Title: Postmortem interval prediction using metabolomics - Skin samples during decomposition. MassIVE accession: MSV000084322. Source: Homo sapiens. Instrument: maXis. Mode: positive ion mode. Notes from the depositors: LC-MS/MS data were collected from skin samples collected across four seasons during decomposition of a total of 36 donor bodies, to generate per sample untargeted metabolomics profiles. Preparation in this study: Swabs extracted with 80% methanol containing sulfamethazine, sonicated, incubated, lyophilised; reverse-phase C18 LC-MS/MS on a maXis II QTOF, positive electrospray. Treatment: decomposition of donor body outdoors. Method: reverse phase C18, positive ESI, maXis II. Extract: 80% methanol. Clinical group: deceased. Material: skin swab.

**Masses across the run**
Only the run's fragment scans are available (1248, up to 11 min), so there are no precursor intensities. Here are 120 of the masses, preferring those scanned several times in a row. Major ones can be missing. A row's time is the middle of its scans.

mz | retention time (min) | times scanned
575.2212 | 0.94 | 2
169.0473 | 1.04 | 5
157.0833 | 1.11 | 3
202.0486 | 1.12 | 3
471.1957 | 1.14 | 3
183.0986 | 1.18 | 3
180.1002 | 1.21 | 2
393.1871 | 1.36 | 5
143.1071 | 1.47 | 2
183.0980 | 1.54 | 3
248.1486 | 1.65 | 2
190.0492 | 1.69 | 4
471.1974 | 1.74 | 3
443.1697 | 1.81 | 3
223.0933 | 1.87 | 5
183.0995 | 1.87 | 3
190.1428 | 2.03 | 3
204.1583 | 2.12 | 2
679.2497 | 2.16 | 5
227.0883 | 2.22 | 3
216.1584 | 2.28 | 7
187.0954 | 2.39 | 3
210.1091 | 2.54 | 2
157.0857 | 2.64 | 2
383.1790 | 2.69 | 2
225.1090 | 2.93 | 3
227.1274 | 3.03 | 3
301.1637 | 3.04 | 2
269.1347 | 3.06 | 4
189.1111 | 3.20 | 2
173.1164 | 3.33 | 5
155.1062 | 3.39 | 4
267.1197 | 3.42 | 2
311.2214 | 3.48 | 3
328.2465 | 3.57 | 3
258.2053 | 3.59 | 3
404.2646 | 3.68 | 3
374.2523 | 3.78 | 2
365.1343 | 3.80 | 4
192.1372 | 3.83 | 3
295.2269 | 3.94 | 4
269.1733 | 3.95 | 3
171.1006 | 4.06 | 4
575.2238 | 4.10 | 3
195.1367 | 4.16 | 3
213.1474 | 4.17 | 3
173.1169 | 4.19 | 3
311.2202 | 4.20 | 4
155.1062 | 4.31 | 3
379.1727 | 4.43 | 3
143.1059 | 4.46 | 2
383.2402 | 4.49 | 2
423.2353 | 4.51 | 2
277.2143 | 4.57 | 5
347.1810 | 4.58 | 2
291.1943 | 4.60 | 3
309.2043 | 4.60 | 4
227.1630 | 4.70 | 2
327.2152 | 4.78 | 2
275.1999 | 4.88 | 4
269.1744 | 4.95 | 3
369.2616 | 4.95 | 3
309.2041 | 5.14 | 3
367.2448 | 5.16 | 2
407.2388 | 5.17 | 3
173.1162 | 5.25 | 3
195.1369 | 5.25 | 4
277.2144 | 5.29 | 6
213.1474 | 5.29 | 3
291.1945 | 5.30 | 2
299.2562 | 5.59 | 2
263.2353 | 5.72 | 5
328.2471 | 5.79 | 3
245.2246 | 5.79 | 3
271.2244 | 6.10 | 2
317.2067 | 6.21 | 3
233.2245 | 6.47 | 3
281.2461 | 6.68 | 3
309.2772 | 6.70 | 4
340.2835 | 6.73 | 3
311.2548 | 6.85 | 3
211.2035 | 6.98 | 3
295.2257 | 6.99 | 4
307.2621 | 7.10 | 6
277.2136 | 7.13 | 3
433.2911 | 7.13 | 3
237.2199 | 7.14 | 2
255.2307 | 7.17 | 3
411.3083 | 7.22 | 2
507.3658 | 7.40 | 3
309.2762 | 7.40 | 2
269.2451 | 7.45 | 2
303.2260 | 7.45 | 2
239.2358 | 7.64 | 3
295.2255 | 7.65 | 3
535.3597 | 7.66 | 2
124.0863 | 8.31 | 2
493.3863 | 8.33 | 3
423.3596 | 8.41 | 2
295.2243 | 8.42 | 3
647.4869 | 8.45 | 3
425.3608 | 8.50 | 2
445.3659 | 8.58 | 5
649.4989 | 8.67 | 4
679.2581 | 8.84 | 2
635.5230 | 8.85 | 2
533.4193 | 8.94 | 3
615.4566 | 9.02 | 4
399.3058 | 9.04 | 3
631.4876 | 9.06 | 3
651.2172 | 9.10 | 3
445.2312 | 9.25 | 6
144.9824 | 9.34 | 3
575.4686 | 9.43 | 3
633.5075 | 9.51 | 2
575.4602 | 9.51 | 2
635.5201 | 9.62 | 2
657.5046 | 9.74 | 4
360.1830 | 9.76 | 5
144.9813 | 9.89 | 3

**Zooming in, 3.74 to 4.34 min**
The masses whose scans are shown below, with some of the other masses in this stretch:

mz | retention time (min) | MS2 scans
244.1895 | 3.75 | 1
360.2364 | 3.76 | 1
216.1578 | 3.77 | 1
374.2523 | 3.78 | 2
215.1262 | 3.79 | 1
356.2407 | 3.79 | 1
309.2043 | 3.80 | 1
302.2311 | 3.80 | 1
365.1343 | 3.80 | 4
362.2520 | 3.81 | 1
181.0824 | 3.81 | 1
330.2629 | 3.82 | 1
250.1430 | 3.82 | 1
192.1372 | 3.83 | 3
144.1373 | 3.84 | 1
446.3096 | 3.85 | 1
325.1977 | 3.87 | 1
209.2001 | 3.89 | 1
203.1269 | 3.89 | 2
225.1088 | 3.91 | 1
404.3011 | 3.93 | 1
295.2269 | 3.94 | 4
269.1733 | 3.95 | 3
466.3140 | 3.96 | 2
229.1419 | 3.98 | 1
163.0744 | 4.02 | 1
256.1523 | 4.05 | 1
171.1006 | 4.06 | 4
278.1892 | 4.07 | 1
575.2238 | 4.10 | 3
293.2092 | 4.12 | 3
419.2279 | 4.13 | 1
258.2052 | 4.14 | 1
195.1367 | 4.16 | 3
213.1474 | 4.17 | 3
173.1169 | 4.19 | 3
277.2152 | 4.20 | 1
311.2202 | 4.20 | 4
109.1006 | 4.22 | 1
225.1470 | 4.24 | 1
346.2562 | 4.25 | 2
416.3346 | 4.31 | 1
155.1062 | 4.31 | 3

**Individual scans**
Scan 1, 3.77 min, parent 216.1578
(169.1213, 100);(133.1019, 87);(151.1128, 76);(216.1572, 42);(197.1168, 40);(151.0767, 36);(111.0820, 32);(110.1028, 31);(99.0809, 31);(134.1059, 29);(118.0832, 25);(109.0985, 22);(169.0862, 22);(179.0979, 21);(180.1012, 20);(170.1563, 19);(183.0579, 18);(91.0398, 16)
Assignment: Tentative composition C11H22NO3+.

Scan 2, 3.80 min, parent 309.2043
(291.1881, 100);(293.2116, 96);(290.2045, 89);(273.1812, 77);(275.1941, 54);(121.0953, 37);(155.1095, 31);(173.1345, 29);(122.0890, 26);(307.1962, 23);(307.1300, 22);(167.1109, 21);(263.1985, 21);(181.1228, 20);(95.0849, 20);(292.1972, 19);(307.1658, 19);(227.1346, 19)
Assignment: Composition C18H29O4+; not identified further. This scan alone may not settle the call.

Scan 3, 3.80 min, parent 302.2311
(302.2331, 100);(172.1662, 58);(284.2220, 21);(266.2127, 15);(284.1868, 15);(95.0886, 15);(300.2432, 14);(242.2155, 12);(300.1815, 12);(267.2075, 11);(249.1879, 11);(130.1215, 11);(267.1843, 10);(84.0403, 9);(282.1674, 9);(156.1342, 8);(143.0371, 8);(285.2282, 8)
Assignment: Tentative composition C16H32NO4+.

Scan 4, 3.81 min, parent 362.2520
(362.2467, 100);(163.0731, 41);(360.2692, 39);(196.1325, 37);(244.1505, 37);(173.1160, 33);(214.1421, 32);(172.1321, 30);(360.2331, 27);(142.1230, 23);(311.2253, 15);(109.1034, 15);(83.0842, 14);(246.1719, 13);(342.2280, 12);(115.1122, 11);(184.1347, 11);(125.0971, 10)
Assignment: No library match. Formula: undetermined. Low-mass fragments fit 83.0842 C6H11+.

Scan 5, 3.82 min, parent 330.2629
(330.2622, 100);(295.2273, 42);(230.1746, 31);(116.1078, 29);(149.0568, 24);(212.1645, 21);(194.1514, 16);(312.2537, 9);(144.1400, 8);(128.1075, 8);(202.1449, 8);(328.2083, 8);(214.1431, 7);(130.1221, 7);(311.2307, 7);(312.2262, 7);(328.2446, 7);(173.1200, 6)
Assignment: Tentative composition C18H36NO4+. Estimated probability 0.89.
Peak formulas, by exact mass:
116.1078 C6H14NO+
128.1075 C7H14NO+
130.1221 C7H16NO+
144.1400 C8H18NO+
202.1449 C10H20NO3+
212.1645 C12H22NO2+
214.1431 C11H20NO3+
230.1746 C12H24NO3+
295.2273 C18H31O3+
312.2537 C18H34NO3+
330.2622 C18H36NO4+ precursor

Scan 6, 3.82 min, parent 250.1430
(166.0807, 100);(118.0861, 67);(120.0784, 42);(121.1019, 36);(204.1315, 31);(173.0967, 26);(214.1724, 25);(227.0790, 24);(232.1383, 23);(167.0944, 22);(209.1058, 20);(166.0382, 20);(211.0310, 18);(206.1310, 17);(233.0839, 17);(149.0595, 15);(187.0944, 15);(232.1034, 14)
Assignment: Composition C14H20NO3+; not identified further. This scan alone may not settle the call.

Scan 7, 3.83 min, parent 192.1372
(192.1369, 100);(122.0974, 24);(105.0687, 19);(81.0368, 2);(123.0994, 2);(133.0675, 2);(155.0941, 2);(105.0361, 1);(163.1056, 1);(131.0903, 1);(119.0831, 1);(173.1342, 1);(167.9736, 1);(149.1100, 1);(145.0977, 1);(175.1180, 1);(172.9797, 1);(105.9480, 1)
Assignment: Likely formula C12H17NO ([M+H]+, ion C12H18NO+). This scan alone may not settle the call. Estimated probability 0.92.
Peak formulas, by exact mass:
105.0687 C8H9+
122.0974 C8H12N+
192.1369 C12H18NO+ precursor
Chance of each structure for C12H17NO [M+H]+:
N-Phenethylisobutyramide, CC(C)C(=O)NCCc1ccccc1 (0.09)
C4 0 N-Acyl 2-phenylethylamine, CCCC(=O)NCCc1ccccc1 (0.03)
none of these (0.88)

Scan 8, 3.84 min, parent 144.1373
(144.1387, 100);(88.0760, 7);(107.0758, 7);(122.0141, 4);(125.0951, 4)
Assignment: Likely formula C8H17NO ([M+H]+, ion C8H18NO+).

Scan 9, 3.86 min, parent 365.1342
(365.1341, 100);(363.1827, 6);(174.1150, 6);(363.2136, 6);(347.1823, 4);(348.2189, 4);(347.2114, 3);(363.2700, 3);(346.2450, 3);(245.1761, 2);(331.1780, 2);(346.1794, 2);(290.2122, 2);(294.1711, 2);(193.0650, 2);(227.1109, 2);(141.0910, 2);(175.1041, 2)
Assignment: Tentative composition C20H22NaO5+. Another ion of the same compound would help confirm this.

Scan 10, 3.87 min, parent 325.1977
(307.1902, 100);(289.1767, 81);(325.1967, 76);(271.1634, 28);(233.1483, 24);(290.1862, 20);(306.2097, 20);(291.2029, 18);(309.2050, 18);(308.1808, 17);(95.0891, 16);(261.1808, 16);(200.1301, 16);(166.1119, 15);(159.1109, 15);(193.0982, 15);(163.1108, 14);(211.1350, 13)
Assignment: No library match. Formula: undetermined. Mass differences fit H2O to 307.1902, 2 H2O to 289.1767, CH2O2 + H2O to 261.1808.

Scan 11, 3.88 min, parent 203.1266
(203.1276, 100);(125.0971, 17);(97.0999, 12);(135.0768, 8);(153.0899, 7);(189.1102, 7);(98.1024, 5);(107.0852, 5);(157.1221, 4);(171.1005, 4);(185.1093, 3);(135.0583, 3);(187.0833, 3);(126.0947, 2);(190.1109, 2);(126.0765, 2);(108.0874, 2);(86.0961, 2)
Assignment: Likely formula C10H18O4 ([M+H]+, ion C10H19O4+). Estimated probability 0.83.
Peak formulas, by exact mass:
97.0999 C7H13+
107.0852 C8H11+
125.0971 C8H13O+
153.0899 C9H13O2+
157.1221 C9H17O2+
171.1005 C9H15O3+
189.1102 C9H17O4+
203.1276 C10H19O4+ precursor
Chance of each structure for C10H18O4 [M+H]+:
COC(=O)CCCCCCCC(=O)O (0.10)
none of these (0.90)

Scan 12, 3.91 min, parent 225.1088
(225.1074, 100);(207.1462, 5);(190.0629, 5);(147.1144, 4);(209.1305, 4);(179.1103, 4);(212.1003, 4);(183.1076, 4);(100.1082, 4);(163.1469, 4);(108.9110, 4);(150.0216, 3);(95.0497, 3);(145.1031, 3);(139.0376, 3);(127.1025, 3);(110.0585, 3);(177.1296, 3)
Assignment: Comes out with scan 11, and together they fit one molecule, C10H18O4, as [M+H]+ there and [M+Na]+ here. So this ion is probably C10H18NaO4+.

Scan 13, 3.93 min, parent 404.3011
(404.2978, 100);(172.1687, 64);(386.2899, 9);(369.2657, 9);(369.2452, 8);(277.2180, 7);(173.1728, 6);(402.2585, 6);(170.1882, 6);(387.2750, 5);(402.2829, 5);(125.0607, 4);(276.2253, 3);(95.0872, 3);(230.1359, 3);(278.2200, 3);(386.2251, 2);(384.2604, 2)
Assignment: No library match. Candidate ion formulas, none certain: C21H42NO6+, score 0.84. Under C21H42NO6+: fragments: 387.2750 C21H39O6+, 386.2899 C21H40NO5+, 369.2657 C21H37O5+, 277.2180 C18H29O2+, 172.1687 C10H22NO+, 125.0607 C7H9O2+, 95.0872 C7H11+. Mass differences fit H2O to 386.2899, H2O + NH3 to 369.2657.

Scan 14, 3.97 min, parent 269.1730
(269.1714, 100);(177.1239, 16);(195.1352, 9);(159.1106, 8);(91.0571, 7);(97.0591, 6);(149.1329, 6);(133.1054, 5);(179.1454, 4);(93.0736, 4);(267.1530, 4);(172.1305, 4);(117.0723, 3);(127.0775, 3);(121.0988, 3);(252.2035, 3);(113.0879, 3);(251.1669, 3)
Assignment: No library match. Formula: undetermined. Low-mass fragments fit 149.1329 C11H17+.

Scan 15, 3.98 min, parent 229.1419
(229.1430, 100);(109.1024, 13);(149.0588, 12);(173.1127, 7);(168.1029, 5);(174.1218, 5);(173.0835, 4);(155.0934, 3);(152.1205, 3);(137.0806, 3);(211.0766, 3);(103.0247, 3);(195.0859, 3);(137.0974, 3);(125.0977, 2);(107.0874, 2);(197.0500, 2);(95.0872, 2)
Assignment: Tentative composition C12H21O4+. This scan alone may not settle the call.

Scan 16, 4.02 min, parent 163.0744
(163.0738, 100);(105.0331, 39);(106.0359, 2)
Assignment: Composition C10H11O2+; not identified further. Estimated probability 1.00.
Peak formulas, by exact mass:
105.0331 C7H5O+
163.0738 C10H11O2+ precursor
Chance of each structure:
Allyl benzoate, C=CCOC(=O)c1ccccc1 as [M+H]+ (0.38)
Benzoylacetone, CC(=O)CC(=O)c1ccccc1 as [M+H]+ (0.11)
3-hydroxypropyl benzoate, O=C(OCCCO)c1ccccc1 as [M+H-H2O]+ (0.06)
none of these (0.45)

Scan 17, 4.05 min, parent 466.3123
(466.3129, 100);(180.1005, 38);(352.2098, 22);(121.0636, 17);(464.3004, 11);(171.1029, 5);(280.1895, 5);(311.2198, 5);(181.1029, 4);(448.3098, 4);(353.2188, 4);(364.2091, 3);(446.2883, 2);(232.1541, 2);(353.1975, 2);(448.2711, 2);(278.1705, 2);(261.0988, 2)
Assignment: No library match. Candidate ion formulas, none certain: C26H44NO6+, score 0.19.

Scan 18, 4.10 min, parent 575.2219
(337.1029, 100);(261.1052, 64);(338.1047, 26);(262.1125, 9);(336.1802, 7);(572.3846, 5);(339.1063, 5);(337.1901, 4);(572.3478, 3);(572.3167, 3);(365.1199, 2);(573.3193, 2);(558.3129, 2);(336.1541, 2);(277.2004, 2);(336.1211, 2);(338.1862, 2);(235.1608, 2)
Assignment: Tentative composition C31H36NaO9+. Estimated probability 0.60.
Peak formulas, by exact mass:
337.1029 C18H18NaO5+

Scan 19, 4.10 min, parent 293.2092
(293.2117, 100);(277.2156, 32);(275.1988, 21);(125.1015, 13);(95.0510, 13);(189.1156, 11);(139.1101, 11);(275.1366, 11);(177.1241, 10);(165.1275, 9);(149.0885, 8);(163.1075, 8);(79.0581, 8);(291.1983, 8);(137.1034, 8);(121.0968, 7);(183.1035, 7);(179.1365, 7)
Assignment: Tentative composition C18H29O3+. This scan alone may not settle the call.

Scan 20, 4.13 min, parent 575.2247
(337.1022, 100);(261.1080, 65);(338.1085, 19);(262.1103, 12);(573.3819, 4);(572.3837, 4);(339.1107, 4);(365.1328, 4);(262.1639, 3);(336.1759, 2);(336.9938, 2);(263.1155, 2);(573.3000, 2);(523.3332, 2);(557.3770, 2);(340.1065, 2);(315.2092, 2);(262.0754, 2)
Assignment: Tentative composition C31H36NaO9+. Estimated probability 0.60.
Peak formulas, by exact mass:
261.1080 C13H18NaO4+
337.1022 C18H18NaO5+

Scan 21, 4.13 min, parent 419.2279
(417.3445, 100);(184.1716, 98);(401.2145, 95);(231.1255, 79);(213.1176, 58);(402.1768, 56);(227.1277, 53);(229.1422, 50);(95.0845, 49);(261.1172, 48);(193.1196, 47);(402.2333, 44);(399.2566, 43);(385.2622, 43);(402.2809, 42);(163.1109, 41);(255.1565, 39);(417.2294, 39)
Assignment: Tentative composition C20H35O9+. This scan alone may not settle the call. Some main peaks are unassigned, so the spectrum may be mixed.

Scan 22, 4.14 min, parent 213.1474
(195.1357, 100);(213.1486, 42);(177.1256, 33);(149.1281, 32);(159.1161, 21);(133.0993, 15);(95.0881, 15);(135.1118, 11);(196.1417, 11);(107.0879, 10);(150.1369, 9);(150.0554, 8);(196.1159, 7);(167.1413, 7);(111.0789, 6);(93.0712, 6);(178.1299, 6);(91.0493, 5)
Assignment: Composition C12H21O3+; not identified further. This scan alone may not settle the call.

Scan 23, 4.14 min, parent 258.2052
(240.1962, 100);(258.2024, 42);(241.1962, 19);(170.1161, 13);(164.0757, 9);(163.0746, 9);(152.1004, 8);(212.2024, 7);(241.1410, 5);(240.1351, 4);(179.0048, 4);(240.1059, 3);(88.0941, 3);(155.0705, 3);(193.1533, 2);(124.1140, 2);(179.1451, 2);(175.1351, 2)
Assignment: Likely formula C14H27NO3 ([M+H]+, ion C14H28NO3+). Estimated probability 0.78.
Peak formulas, by exact mass:
170.1161 C9H16NO2+
212.2024 C13H26NO+
240.1962 C14H26NO2+

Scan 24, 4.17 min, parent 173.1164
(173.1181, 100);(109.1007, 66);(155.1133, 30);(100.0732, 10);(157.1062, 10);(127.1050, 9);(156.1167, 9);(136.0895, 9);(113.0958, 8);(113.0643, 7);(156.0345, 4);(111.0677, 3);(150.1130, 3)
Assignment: Likely formula C9H16O3 ([M+H]+, ion C9H17O3+). Estimated probability 0.71.
Peak formulas, by exact mass:
109.1007 C8H13+
113.0958 C7H13O+
173.1181 C9H17O3+ precursor
Chance of each structure for C9H16O3 [M+H]+:
Hexacyclonate, O=C(O)CC1(CO)CCCCC1 (0.11)
none of these (0.89)

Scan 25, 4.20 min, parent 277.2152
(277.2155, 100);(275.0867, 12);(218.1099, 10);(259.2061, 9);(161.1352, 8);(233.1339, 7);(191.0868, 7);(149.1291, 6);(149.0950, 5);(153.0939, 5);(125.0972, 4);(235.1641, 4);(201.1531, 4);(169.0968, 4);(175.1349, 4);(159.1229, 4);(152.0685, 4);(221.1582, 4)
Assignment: Tentative composition C18H29O2+. This scan alone may not settle the call.

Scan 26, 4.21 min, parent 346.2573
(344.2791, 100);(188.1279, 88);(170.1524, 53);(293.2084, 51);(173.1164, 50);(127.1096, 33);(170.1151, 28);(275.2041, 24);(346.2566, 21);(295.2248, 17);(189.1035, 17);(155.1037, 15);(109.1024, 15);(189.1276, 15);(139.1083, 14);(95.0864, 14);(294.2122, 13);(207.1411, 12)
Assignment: Tentative composition C18H36NO5+. This scan alone may not settle the call.

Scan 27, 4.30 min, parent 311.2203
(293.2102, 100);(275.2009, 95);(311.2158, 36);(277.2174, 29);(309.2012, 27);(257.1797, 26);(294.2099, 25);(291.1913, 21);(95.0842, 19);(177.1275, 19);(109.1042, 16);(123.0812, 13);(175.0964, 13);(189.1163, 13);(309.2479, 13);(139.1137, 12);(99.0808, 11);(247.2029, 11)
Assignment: Likely formula C18H30O4 ([M+H]+, ion C18H31O4+). Estimated probability 0.73.
Peak formulas, by exact mass:
95.0842 C7H11+
99.0808 C6H11O+
123.0812 C8H11O+
175.0964 C8H15O4+
177.1275 C12H17O+
275.2009 C18H27O2+
293.2102 C18H29O3+

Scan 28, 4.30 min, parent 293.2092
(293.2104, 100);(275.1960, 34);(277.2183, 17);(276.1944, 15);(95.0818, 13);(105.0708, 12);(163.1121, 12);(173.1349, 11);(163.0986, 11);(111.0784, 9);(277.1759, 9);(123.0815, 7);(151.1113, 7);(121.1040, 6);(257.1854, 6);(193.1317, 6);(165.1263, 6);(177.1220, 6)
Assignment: Composition C18H29O3+; not identified further. This scan alone may not settle the call.

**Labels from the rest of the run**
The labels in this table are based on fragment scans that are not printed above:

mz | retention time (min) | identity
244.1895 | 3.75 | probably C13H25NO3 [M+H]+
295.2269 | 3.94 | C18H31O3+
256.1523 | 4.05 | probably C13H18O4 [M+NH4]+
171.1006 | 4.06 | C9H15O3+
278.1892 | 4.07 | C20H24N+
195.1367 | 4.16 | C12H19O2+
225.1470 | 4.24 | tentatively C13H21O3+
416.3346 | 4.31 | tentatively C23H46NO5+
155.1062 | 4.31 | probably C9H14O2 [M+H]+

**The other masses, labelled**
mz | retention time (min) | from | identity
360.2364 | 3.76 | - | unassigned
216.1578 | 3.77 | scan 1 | tentatively C11H22NO3+
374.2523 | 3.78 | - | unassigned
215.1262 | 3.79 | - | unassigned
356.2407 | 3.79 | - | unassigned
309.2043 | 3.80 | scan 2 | probably C18H29O4+
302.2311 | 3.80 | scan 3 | tentatively C16H32NO4+
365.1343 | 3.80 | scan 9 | tentatively C20H22NaO5+
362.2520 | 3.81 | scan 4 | unassigned
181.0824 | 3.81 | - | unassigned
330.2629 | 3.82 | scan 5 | tentatively C18H36NO4+
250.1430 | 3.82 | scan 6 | probably C14H20NO3+
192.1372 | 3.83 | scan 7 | probably C12H17NO [M+H]+
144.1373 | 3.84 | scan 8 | probably C8H17NO [M+H]+
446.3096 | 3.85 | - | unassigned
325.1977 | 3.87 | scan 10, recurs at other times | unassigned (perhaps background, or a peak's tail)
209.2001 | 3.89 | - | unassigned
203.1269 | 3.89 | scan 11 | probably C10H18O4 [M+H]+
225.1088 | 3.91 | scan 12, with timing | probably [M+Na]+ of the molecule that gives 203.1269 (C10H18O4)
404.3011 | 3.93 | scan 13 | unassigned
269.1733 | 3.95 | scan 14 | unassigned
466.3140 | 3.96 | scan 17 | unassigned
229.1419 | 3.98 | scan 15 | tentatively C12H21O4+
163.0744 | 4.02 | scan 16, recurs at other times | C10H11O2+ (perhaps background, or a peak's tail)
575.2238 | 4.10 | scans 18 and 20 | tentatively C31H36NaO9+
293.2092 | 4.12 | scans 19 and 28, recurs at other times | tentatively C18H29O3+ (perhaps background, or a peak's tail)
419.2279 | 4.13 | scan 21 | tentatively C20H35O9+ (the spectrum may be mixed)
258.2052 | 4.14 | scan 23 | probably C14H27NO3 [M+H]+
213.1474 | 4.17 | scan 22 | probably C12H21O3+
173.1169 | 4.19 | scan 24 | probably C9H16O3 [M+H]+
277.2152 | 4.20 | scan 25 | tentatively C18H29O2+
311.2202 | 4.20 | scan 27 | probably C18H30O4 [M+H]+
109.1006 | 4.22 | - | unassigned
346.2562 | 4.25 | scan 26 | tentatively C18H36NO5+

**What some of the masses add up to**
- At 3.89 min, 2 masses probably come from one molecule, C10H18O4: 203.1269 [M+H]+ and 225.1088 [M+Na]+.